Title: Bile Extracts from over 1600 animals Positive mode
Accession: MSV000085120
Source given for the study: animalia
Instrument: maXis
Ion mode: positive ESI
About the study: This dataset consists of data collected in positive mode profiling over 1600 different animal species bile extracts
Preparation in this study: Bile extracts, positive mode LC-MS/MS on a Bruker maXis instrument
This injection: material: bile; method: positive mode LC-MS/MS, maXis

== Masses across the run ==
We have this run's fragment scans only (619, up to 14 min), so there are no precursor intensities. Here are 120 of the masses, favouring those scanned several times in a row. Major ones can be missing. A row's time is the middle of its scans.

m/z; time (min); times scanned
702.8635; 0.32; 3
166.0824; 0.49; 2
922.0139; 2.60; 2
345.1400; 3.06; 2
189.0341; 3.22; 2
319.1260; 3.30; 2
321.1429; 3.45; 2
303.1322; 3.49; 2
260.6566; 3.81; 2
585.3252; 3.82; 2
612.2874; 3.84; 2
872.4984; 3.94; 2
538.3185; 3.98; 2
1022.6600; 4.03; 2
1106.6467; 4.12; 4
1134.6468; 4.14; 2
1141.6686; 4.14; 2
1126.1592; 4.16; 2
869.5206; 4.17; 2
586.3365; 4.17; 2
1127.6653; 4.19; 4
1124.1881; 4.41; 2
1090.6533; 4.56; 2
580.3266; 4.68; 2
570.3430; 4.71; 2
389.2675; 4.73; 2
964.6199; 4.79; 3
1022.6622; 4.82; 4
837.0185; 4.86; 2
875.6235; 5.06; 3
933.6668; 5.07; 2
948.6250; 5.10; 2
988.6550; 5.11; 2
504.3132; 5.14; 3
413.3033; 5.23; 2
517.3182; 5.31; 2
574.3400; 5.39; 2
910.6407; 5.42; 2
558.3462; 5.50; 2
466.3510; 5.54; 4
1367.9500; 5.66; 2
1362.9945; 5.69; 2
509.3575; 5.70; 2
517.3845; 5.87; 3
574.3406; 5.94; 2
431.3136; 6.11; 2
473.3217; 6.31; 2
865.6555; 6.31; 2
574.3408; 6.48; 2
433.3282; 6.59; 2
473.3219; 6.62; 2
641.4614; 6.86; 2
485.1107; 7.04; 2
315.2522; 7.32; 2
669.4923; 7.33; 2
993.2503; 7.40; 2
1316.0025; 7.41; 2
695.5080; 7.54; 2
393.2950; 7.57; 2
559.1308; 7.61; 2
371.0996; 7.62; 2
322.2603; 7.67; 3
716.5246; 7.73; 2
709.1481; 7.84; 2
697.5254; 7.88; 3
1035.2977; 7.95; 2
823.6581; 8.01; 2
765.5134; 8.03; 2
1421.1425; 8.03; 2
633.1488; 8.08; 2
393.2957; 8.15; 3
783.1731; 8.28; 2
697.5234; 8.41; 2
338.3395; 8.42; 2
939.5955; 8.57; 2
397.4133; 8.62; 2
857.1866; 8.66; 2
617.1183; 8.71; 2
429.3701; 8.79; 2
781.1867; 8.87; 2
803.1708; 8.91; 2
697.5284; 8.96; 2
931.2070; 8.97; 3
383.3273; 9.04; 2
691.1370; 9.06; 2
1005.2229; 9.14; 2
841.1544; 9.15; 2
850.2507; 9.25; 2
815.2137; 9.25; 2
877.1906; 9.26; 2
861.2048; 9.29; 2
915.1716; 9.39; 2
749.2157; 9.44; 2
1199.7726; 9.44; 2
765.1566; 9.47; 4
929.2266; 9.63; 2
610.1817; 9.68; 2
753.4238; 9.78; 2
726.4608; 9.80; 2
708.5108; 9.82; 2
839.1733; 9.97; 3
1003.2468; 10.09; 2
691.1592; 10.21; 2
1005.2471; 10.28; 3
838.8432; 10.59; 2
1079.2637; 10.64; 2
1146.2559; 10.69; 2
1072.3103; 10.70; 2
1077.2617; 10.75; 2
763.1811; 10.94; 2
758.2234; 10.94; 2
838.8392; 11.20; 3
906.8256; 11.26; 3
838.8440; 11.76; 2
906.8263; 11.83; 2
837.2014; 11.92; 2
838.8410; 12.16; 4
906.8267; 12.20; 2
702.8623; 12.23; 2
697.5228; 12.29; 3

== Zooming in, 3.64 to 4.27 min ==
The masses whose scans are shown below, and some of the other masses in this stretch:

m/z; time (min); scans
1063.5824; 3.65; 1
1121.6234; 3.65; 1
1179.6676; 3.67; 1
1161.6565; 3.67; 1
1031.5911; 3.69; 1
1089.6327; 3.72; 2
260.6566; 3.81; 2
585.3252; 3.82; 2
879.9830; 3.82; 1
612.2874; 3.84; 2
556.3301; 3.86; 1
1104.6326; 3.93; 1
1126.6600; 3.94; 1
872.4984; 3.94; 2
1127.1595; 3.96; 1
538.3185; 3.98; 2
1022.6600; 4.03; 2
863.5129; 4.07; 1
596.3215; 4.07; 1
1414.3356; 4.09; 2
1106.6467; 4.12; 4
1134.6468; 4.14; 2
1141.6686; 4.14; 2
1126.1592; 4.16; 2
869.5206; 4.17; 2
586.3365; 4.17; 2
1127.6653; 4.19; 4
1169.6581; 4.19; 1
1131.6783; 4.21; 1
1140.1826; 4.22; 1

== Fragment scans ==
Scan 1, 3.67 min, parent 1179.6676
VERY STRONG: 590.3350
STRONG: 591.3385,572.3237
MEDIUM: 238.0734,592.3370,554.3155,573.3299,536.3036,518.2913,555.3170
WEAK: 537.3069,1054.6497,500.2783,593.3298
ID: Best ion formula, uncertain: C58H103N2O18S2+. Another ion of the same compound would help confirm this. Some main peaks are unassigned, so the spectrum may be mixed.

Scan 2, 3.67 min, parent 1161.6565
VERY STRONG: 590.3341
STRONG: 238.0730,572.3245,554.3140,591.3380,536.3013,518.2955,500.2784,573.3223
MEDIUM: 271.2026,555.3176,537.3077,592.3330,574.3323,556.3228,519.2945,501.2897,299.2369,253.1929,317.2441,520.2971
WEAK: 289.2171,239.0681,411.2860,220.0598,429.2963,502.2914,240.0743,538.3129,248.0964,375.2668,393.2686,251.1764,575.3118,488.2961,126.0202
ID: Best ion formula, uncertain: C52H104N2NaO20P2+. Another ion of the same compound would help confirm this. Some main peaks are unassigned, so the spectrum may be mixed.

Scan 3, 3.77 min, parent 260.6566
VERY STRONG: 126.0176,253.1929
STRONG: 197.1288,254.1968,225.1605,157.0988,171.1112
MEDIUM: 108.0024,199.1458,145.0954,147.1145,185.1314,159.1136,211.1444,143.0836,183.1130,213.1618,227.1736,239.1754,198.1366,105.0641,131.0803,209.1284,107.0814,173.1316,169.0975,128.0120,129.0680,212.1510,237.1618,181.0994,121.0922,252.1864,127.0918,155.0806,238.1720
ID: Unknown.

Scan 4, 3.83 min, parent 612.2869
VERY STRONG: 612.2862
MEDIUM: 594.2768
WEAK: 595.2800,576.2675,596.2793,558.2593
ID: Precursor loses H2O to 594.2768, 2 H2O to 576.2675.

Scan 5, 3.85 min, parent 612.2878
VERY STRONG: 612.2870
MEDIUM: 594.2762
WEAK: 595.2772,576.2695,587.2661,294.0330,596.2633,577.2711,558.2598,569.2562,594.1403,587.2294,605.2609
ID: Formula only (level 4): ion C34H41F3N3O2S+; adduct uncertain.
Annotated peaks: m/z 558.2598 C32H39F3NO2S+ | m/z 576.2695 C34H37F3N3S+ | m/z 594.2762 C34H39F3N3OS+ | m/z 612.2870 C34H41F3N3O2S+ precursor

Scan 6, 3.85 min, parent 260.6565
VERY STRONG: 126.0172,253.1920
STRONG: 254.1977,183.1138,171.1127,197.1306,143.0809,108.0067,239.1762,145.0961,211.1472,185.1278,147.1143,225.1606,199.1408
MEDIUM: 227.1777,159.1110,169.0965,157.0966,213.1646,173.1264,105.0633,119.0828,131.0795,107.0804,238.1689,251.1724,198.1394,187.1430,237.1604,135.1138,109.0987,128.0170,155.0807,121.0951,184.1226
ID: Unassigned.

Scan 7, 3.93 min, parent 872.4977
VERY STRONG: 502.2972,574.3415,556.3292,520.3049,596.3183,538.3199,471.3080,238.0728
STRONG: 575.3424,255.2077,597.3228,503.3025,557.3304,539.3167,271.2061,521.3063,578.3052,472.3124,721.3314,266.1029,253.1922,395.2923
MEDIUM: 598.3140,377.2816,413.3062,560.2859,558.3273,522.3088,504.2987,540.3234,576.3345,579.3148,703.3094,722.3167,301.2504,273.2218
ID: Best ion formula, uncertain: C47H66N7O9+. Another ion of the same compound would help confirm this.
Annotated peaks: m/z 253.1922 C14H25N2O2+ | m/z 255.2077 C14H27N2O2+ | m/z 271.2061 C19H27O+ | m/z 273.2218 C19H29O+ | m/z 703.3094 C36H43N6O9+

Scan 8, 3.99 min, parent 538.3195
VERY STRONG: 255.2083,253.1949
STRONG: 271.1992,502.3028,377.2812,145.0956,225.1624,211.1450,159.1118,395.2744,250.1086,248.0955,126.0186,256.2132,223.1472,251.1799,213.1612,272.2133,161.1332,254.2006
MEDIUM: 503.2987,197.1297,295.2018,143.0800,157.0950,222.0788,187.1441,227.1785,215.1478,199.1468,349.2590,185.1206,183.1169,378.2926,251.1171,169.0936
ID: Best ion formula, uncertain: C29H48NO6S+.
Annotated peaks: m/z 126.0186 C5H4NO3+ | m/z 161.1332 C12H17+ | m/z 183.1169 C14H15+ | m/z 199.1468 C15H19+ | m/z 215.1478 C12H23OS+ | m/z 222.0788 C8H16NO4S+ | m/z 223.1472 C17H19+ | m/z 225.1624 C17H21+ | m/z 227.1785 C17H23+ | m/z 248.0955 C10H18NO4S+ | m/z 251.1799 C19H23+ | m/z 253.1949 C19H25+ | m/z 255.2083 C19H27+ | m/z 349.2590 C18H37O6+ | m/z 377.2812 C27H37O+ | m/z 395.2744 C27H39S+

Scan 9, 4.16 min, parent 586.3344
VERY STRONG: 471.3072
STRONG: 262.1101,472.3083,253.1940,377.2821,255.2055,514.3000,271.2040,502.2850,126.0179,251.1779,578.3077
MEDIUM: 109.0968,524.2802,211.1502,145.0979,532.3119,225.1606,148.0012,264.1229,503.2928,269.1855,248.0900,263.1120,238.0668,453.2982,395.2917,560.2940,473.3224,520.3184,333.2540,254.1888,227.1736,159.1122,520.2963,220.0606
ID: Best ion formula, uncertain: C30H52NO8S+. This scan alone may not settle the call.
Ranked candidates for C30H51NO8S [M+H]+: CC(C=CC(C)C1CC(O)C2C1(C)CCC1C3(C)CCC(O)CC3C(O)CC12O)C(C)C(=O)NCCS(=O)(=O)O 0.14 | CC(C=CC(C)C1CC(O)C2C3CC(O)C4(O)CC(O)CCC4(C)C3CCC12C)C(C)C(O)=NCCS(=O)(=O)O 0.09 | none of these 0.77
Annotated peaks: m/z 126.0179 C5H4NO3+ | m/z 211.1502 C13H23S+ | m/z 220.0606 C11H10NO4+ | m/z 248.0900 C13H14NO4+ | m/z 251.1779 C19H23+ | m/z 253.1940 C19H25+ | m/z 254.1888 C18H24N+ | m/z 262.1101 C11H20NO4S+ | m/z 264.1229 C14H18NO4+ | m/z 271.2040 C19H27O+ | m/z 377.2821 C27H37O+ | m/z 395.2917 C27H39O2+ | m/z 471.3072 C29H43O5+ | m/z 473.3224 C29H45O5+ | m/z 502.2850 C25H44NO7S+ | m/z 514.3000 C30H44NO4S+ | m/z 520.2963 C25H46NO8S+ | m/z 532.3119 C30H46NO5S+

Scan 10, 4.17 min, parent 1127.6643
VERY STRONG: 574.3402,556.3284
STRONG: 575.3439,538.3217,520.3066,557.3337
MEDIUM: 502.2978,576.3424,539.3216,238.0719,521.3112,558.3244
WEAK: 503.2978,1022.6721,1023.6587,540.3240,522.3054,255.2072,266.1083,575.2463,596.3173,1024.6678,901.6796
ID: Best ion formula, uncertain: C58H96N4NaO16+. Another ion of the same compound would help confirm this. Some main peaks are unassigned, so the spectrum may be mixed.

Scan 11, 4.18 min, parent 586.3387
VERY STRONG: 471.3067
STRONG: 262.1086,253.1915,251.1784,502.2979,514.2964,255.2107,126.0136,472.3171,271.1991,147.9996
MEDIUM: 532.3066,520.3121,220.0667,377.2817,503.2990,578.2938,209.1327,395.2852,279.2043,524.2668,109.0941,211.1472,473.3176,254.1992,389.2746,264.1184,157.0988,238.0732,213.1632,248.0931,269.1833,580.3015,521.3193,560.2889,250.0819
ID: Ion C30H52NO8S+, likely [M+H]+ of C30H51NO8S; structure open. This scan alone may not settle the call.
Ranked candidates for C30H51NO8S [M+H]+: CC(C=CC(C)C1CC(O)C2C1(C)CCC1C3(C)CCC(O)CC3C(O)CC12O)C(C)C(=O)NCCS(=O)(=O)O 0.18 | CC(C=CC(C)C1CC(O)C2C3CC(O)C4(O)CC(O)CCC4(C)C3CCC12C)C(C)C(O)=NCCS(=O)(=O)O 0.13 | CC(C=CC(C)C1C(O)CC2C3C(O)CC4CC(O)CCC4(C)C3CC(O)C21C)C(C)C(=O)NCCS(=O)(=O)O (in silico) 0.03 | none of these 0.66
Annotated peaks: m/z 209.1327 C16H17+ | m/z 211.1472 C16H19+ | m/z 213.1632 C16H21+ | m/z 238.0732 C8H16NO5S+ | m/z 251.1784 C19H23+ | m/z 255.2107 C19H27+ | m/z 377.2817 C27H37O+ | m/z 471.3067 C29H43O5+ | m/z 502.2979 C29H44NO4S+ | m/z 514.2964 C30H44NO4S+ | m/z 520.3121 C29H46NO5S+ | m/z 524.2668 C27H42NO7S+ | m/z 532.3066 C30H46NO5S+

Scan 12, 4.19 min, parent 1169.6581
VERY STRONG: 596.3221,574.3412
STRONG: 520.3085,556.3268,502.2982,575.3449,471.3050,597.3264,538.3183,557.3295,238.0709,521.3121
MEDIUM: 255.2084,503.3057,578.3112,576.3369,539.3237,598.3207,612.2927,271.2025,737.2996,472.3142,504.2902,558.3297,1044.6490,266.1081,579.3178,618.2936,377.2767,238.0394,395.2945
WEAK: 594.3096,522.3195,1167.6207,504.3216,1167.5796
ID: Best ion formula, uncertain: C58H102N2NaO16S2+. Another ion of the same compound would help confirm this. Some main peaks are unassigned, so the spectrum may be mixed.

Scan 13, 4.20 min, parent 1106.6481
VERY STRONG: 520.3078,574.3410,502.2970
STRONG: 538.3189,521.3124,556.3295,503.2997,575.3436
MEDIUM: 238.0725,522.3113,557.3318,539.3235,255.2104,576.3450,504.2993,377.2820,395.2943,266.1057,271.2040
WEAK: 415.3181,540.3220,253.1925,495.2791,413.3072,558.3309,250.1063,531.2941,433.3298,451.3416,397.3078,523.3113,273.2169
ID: Best ion formula, uncertain: C56H100NO16S2+. Another ion of the same compound would help confirm this. Some main peaks are unassigned, so the spectrum may be mixed.

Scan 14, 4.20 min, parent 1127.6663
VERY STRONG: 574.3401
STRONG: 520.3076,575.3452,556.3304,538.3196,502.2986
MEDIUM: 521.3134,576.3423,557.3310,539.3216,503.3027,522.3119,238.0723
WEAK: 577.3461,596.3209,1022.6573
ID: Composition C58H96N4NaO16+; not identified further. Another ion of the same compound would help confirm this. Some main peaks are unassigned, so the spectrum may be mixed.

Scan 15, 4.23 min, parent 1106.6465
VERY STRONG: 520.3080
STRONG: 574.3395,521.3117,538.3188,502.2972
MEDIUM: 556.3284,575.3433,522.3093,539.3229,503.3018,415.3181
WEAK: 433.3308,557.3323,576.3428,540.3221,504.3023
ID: Best ion formula, uncertain: C56H100NO16S2+. Another ion of the same compound would help confirm this. Some main peaks are unassigned, so the spectrum may be mixed.

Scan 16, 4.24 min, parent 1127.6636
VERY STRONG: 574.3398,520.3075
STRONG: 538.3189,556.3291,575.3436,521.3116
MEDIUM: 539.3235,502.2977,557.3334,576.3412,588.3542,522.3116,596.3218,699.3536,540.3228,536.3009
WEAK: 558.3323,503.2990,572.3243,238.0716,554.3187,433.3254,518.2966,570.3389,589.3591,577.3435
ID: Composition C58H96N4NaO16+; not identified further. Another ion of the same compound would help confirm this. Some main peaks are unassigned, so the spectrum may be mixed.

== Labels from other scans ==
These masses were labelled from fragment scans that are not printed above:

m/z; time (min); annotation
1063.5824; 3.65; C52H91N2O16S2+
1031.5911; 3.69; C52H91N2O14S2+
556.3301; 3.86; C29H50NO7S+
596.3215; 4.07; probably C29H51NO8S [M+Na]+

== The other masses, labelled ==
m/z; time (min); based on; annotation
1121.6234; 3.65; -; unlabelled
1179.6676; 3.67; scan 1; tentatively C58H103N2O18S2+ (the spectrum may be mixed)
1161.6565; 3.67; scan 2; tentatively C52H104N2NaO20P2+ (the spectrum may be mixed)
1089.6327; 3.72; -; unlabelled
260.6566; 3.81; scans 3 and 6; unlabelled
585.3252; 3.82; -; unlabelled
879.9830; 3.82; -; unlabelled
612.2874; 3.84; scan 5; C34H41F3N3O2S+
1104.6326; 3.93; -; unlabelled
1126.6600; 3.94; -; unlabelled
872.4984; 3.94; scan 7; tentatively C47H66N7O9+
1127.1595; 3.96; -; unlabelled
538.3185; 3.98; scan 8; tentatively C29H48NO6S+
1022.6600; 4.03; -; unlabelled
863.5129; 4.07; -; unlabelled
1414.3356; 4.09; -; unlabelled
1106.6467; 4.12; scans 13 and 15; tentatively C56H100NO16S2+ (the spectrum may be mixed)
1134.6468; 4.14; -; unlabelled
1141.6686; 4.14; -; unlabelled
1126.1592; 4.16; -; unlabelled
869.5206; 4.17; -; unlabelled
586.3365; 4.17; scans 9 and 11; probably C30H51NO8S [M+H]+
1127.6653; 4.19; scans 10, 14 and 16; tentatively C58H96N4NaO16+ (the spectrum may be mixed)
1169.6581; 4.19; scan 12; tentatively C58H102N2NaO16S2+ (the spectrum may be mixed)
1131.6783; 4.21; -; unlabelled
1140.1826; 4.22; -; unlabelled